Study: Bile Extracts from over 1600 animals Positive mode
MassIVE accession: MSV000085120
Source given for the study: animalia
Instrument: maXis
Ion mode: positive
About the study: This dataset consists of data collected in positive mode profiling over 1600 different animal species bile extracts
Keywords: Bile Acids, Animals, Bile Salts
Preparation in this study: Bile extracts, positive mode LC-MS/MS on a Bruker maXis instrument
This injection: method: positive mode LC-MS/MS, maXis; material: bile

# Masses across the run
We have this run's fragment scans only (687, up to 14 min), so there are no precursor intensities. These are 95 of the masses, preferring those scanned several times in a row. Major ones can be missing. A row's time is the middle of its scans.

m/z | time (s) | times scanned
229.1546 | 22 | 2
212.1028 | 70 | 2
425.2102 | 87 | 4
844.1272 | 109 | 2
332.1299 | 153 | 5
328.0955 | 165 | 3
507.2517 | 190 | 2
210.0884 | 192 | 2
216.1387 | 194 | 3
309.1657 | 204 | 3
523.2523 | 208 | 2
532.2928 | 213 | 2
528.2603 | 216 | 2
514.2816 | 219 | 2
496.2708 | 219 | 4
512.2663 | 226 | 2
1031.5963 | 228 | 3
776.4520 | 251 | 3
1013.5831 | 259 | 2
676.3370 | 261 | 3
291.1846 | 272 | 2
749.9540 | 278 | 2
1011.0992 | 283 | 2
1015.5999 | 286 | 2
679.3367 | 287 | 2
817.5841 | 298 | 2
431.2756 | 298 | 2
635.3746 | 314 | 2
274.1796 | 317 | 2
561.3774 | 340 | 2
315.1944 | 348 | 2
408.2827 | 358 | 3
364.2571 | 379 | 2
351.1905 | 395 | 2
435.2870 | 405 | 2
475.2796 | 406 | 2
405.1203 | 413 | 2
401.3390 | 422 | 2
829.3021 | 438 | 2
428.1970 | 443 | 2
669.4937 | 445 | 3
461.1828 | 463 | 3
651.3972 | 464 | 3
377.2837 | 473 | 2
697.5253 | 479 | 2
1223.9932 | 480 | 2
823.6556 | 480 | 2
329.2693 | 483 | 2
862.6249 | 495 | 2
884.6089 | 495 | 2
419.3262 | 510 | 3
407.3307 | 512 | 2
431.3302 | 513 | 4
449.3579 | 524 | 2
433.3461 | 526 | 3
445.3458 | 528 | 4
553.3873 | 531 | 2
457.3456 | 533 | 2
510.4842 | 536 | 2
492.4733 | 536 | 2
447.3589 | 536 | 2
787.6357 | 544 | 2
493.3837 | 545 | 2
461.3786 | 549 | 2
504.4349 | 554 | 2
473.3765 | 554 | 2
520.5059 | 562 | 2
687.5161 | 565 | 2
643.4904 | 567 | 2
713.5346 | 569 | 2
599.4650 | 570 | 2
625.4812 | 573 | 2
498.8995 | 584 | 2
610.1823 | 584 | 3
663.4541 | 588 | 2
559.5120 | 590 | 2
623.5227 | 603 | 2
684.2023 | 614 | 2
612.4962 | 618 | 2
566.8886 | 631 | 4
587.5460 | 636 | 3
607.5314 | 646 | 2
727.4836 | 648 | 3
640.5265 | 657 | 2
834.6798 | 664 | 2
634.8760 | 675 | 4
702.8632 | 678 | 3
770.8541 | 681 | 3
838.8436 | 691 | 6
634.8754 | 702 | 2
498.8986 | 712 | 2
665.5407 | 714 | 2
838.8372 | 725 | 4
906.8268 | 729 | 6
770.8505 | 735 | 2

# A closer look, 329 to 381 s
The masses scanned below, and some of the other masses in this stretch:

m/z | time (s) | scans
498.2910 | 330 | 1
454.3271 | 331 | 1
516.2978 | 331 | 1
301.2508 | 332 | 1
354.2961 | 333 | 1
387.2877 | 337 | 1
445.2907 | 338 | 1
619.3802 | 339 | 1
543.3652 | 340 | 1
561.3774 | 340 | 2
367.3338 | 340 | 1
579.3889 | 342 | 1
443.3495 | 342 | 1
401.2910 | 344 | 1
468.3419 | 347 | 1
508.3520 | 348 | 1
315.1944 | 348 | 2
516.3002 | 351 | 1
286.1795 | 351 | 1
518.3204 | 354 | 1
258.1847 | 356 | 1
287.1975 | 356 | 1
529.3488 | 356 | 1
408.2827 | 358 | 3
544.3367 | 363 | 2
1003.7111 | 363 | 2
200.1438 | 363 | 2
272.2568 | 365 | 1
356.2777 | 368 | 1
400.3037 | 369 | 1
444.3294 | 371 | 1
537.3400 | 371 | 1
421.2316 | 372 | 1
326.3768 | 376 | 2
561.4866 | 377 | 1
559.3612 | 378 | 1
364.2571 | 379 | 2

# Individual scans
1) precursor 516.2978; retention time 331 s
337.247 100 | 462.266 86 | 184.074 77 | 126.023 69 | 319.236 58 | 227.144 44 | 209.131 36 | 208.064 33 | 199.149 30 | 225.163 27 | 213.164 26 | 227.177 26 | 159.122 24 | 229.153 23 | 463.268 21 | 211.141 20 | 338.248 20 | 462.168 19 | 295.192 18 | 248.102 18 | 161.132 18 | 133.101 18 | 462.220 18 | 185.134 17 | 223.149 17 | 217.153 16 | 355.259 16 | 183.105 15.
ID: Level 3: C26H45NO7S | [M+H]+ | Taurocholic acid or isomer | CC(CCC(O)=NCCS(=O)(=O)O)C1CCC2C3C(O)CC4CC(O)CCC4(C)C3CC(O)C12C. Class: Lipids and lipid-like molecules / Steroids and steroid derivatives.
Peak assignments: 462.266 C26H40NO4S+ loss of 3 H2O; 225.163 C17H21+; 213.164 C16H21+; 209.131 C16H17+; 208.064 C7H14NO4S+; 199.149 C15H19+; 185.134 C14H17+; 161.132 C12H17+; 133.101 C10H13+; 126.023 C2H8NO3S+

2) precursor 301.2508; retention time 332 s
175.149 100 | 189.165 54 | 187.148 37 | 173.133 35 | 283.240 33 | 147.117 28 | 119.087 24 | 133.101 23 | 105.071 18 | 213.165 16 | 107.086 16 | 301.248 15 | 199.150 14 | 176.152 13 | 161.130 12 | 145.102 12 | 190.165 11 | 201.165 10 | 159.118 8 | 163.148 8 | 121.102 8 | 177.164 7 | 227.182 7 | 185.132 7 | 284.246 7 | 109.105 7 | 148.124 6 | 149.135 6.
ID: Ion formula C21H33O+; adduct and structure open. Likely class: Steroids and steroid derivatives.
Peak assignments: 283.240 C21H31+ loss of H2O; 213.165 C16H21+ loss of C5H12O; 201.165 C15H21+ loss of C6H12O; 199.150 C15H19+ loss of C6H14O; 189.165 C14H21+ loss of C7H12O; 187.148 C14H19+ loss of C7H14O; 185.132 C14H17+ loss of C7H16O; 177.164 C13H21+ loss of C8H12O; 175.149 C13H19+ loss of C8H14O; 173.133 C13H17+ loss of C8H16O; 163.148 C12H19+ loss of C9H14O; 159.118 C12H15+ loss of C9H18O; 147.117 C11H15+ loss of C10H18O; 145.102 C11H13+ loss of C10H20O; 133.101 C10H13+ loss of C11H20O; 121.102 C9H13+ loss of C12H20O; 107.086 C8H11+ loss of C13H22O; 105.071 C8H9+ loss of C13H24O

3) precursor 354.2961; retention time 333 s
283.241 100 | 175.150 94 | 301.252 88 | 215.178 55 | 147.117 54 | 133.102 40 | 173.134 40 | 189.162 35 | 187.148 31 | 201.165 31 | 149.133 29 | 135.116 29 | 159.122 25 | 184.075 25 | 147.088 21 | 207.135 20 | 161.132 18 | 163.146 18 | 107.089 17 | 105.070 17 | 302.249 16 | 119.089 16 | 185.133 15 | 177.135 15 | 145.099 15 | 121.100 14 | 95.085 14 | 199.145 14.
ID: Small ions: 149.133 C11H17+, 147.117 C11H15+, 133.102 C10H13+, 105.070 C8H9+, 95.085 C7H11+.

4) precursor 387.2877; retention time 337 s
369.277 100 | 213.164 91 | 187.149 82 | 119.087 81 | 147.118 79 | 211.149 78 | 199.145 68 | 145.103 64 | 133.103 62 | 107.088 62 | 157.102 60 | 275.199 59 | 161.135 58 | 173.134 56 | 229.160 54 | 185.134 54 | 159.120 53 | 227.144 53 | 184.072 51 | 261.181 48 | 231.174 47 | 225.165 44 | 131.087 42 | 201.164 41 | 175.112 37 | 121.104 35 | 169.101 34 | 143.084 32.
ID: Level 4: C25H39O3+.
Peak assignments: 369.277 C25H37O2+ loss of H2O; 275.199 C18H27O2+ loss of C7H12O; 231.174 C16H23O+ loss of C9H16O2; 229.160 C16H21O+ loss of C9H18O2; 227.144 C16H19O+ loss of C9H20O2; 225.165 C17H21+ loss of C8H18O3; 213.164 C16H21+ loss of C9H18O3; 211.149 C16H19+ loss of C9H20O3; 201.164 C15H21+ loss of C10H18O3; 187.149 C14H19+; 175.112 C12H15O+; 173.134 C13H17+; 169.101 C13H13+; 157.102 C12H13+; 147.118 C11H15+; 143.084 C11H11+; 131.087 C10H11+; 119.087 C9H11+

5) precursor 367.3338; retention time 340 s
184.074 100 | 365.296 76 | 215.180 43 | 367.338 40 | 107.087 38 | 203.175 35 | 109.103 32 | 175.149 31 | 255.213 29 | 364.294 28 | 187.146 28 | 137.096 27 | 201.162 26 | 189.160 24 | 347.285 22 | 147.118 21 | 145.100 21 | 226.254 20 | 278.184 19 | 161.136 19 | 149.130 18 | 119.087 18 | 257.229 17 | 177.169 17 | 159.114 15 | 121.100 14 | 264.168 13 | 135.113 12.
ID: Small ions: 147.118 C11H15+.

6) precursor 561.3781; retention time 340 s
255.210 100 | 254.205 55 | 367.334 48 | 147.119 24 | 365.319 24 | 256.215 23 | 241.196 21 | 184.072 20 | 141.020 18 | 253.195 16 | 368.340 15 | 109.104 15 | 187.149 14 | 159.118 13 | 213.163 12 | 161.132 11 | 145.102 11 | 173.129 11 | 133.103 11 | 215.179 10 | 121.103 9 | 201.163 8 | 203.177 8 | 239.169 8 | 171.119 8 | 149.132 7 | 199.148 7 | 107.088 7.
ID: Best ion formula, uncertain: C33H53O7+.
Possible structures for C33H52O7 [M+H]+ (probability): Vitamin D3 glucosiduronate, C=C1CCC(OC2OC(C(=O)O)C(O)C(O)C2O)CC1=CC=C1CCCC2(C)C1CCC2C(C)CCCC(C)C, p=0.30; none of these, p=0.70
Peak assignments: 367.334 C27H43+ loss of C6H10O7; 365.319 C27H41+ loss of C6H12O7; 255.210 C19H27+; 253.195 C19H25+; 241.196 C18H25+; 215.179 C16H23+; 213.163 C16H21+; 201.163 C15H21+; 199.148 C15H19+; 187.149 C14H19+; 161.132 C12H17+; 159.118 C12H15+; 149.132 C11H17+; 145.102 C11H13+

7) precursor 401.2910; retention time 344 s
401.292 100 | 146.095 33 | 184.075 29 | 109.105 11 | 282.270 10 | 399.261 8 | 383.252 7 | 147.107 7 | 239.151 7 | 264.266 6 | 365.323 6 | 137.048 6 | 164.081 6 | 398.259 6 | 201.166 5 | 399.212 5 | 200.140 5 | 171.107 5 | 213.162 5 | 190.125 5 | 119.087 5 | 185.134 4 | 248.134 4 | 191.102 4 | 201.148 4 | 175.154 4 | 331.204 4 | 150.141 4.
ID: Not annotated.

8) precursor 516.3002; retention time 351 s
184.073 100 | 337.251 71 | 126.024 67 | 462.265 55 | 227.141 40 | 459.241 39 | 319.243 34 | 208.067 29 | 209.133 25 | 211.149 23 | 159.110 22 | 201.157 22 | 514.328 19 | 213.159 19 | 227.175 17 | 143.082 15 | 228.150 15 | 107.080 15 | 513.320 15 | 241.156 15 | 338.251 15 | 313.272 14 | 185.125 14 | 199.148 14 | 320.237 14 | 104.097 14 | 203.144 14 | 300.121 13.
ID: Small ions: 107.080 C3H11N2O2+.

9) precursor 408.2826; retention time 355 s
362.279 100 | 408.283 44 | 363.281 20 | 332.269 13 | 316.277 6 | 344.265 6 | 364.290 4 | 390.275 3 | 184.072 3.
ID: Losses from the precursor: CH2O2 to 362.279. Formula candidates: C22H38N3O4+, score 0.40.

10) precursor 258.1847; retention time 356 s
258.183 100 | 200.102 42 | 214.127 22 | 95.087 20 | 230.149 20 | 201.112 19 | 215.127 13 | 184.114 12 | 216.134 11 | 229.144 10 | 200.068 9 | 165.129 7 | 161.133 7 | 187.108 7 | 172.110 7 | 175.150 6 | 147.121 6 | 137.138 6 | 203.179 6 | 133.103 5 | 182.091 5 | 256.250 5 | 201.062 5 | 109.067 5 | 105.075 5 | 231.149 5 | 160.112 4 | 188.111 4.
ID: Best ion formula, uncertain: C17H24NO+.

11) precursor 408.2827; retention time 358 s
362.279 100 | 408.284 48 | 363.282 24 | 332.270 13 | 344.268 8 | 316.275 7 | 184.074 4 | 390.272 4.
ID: Losses from the precursor: CH2O2 to 362.279. Formula candidates: C22H38N3O4+, score 0.49.

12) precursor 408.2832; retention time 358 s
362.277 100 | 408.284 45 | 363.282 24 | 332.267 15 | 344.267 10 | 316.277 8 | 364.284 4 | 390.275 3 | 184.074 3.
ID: Losses from the precursor: CH2O2 to 362.277. Formula candidates: C22H38N3O4+, score 0.75. If right, neutral C22H37N3O4, [M+H]+. If C22H38N3O4+: fragment formulas: 362.277 C21H36N3O2+, 344.267 C21H34N3O+, 316.277 C20H34N3+.

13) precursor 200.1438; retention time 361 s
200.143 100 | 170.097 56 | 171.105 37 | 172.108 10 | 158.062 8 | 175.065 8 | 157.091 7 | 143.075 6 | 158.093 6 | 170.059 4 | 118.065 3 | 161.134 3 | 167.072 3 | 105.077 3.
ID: Formula candidates: C14H18N+, score 0.90. If right, neutral C14H17N, [M+H]+. If C14H18N+: peaks explained: 170.097 C12H12N+, 161.134 C12H17+, 118.065 C8H8N+.

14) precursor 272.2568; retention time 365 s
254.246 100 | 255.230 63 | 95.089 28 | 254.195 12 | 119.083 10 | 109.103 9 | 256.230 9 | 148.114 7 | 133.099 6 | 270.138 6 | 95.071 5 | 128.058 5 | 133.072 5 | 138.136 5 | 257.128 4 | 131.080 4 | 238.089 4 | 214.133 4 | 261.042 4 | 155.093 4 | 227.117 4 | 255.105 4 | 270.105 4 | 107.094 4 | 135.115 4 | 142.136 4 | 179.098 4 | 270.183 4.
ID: [M+H]+ of C16H33NO2; a weak lead is Myristoyl Ethanolamide, CCCCCCCCCCCCCC(=O)NCCO or something close to it.
Possible structures for C16H33NO2 [M+H]+ (probability): Myristoyl Ethanolamide, CCCCCCCCCCCCCC(=O)NCCO, p=0.24; none of these, p=0.76
Peak assignments: 255.230 C16H31O2+ loss of NH3; 254.246 C16H32NO+ loss of H2O

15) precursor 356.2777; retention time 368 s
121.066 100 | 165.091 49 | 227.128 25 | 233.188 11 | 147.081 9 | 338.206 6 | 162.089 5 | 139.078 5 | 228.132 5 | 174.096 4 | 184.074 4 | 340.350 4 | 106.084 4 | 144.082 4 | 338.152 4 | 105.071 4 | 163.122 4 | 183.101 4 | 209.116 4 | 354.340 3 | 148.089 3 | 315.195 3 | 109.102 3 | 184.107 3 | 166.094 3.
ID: Likely formula C20H34O4 ([M+NH4]+, ion C20H38NO4+).
Possible structures for C20H34O4 [M+NH4]+ (probability): CC(C)(C)CC(C)(C)c1ccc(OCCOCCOCCO)cc1, p=0.50; none of these, p=0.50
Peak assignments: 227.128 C12H19O4+ loss of C8H19N; 165.091 C10H13O2+; 147.081 C10H11O+; 121.066 C8H9O+

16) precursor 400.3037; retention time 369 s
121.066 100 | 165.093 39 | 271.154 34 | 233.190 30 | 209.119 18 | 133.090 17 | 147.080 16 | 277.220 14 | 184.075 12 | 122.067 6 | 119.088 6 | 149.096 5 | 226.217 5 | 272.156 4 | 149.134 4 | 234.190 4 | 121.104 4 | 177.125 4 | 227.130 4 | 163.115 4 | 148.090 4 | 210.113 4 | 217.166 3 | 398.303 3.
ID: Likely formula C22H38O5 ([M+NH4]+, ion C22H42NO5+).
Possible structures for C22H38O5 [M+NH4]+ (probability): Triton X-45(n=4), CC(C)(C)CC(C)(C)c1ccc(OCCOCCOCCOCCO)cc1, p=0.41; none of these, p=0.59
Peak assignments: 271.154 C14H23O5+ loss of C8H19N; 226.217 C14H28NO+ loss of C8H14O4; 209.119 C12H17O3+; 149.096 C10H13O+; 147.080 C10H11O+; 121.066 C8H9O+

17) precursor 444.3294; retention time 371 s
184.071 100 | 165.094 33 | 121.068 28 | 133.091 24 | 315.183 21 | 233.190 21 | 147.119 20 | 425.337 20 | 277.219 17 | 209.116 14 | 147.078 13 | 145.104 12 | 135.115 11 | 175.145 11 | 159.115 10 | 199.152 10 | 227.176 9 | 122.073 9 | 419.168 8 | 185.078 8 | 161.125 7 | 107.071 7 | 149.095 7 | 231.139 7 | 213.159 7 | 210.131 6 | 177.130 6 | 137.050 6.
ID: No confident match or formula.

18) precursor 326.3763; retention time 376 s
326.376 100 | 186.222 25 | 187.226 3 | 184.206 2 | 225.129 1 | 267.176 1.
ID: Didecyl-dimethylammonium, CCCCCCCCCC[N+](C)(C)CCCCCCCCCC or a close isomer (C22H48N, [M]+). Likely class: Organonitrogen compounds.
Peak assignments: 326.376 C22H48N+ (precursor); 186.222 C12H28N+ loss of C10H20; 184.206 C12H26N+ loss of C10H22

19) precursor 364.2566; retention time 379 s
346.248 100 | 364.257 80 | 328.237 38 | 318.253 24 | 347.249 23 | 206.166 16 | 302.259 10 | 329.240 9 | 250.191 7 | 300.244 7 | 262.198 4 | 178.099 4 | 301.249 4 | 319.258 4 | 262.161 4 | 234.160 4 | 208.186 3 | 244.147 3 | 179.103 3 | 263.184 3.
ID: Losses from the precursor: H2O to 346.248, 2 H2O to 328.237, CH2O2 to 318.253. Formula candidates: C20H34N3O3+, score 0.58. If right, neutral C20H33N3O3, [M+H]+. If C20H34N3O3+: fragments: 346.248 C20H32N3O2+, 328.237 C20H30N3O+, 318.253 C19H32N3O+, 302.259 C19H32N3+, 300.244 C19H30N3+, 250.191 C14H24N3O+, 206.166 C12H20N3+.

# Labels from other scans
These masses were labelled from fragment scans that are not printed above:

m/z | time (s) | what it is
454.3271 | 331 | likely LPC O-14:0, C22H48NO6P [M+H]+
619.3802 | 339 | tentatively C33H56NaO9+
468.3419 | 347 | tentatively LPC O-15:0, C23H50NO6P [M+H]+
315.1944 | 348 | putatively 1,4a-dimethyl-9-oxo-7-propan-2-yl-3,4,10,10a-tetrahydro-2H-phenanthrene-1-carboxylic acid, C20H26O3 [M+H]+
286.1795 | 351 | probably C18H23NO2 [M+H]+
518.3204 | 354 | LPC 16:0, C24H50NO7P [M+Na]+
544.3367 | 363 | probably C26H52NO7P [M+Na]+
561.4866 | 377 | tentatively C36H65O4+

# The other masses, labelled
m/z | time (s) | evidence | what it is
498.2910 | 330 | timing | probably [M+2Na-H]+ of the molecule that gives 454.3271 (likely LPC O-14:0)
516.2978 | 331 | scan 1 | tentatively Taurocholic acid or an isomer, C26H45NO7S [M+H]+
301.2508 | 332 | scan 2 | C21H33O+
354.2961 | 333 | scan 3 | unlabelled
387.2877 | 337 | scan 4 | C25H39O3+
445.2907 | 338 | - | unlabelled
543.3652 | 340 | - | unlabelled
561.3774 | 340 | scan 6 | tentatively C33H53O7+
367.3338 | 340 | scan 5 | unlabelled
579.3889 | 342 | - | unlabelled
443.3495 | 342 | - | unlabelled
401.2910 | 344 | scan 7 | unlabelled
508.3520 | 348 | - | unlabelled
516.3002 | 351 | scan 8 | unlabelled
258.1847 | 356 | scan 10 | tentatively C17H24NO+
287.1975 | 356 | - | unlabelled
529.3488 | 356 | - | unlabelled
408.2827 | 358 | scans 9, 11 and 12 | unlabelled
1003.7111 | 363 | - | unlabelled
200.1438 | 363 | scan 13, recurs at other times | unlabelled (perhaps background, or a peak's tail)
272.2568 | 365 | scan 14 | tentatively Myristoyl Ethanolamide or an isomer, C16H33NO2 [M+H]+
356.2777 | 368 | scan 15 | probably C20H34O4 [M+NH4]+
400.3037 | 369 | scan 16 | probably C22H38O5 [M+NH4]+
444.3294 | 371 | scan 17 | unlabelled
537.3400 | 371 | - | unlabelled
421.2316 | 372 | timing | probably [M+K]+ of the molecule that gives 400.3037 (C22H38O5)
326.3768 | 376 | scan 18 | Didecyl-dimethylammonium or an isomer, C22H48N [M]+, usually a lab contaminant
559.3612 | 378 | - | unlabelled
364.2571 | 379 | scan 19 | unlabelled

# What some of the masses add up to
- At 331 s, 2 masses probably come from one molecule, likely LPC O-14:0 (C22H48NO6P): 454.3271 [M+H]+ and 498.2910 [M+2Na-H]+.
- At 369 s, 2 masses probably come from one molecule, C22H38O5: 400.3037 [M+NH4]+ and 421.2316 [M+K]+.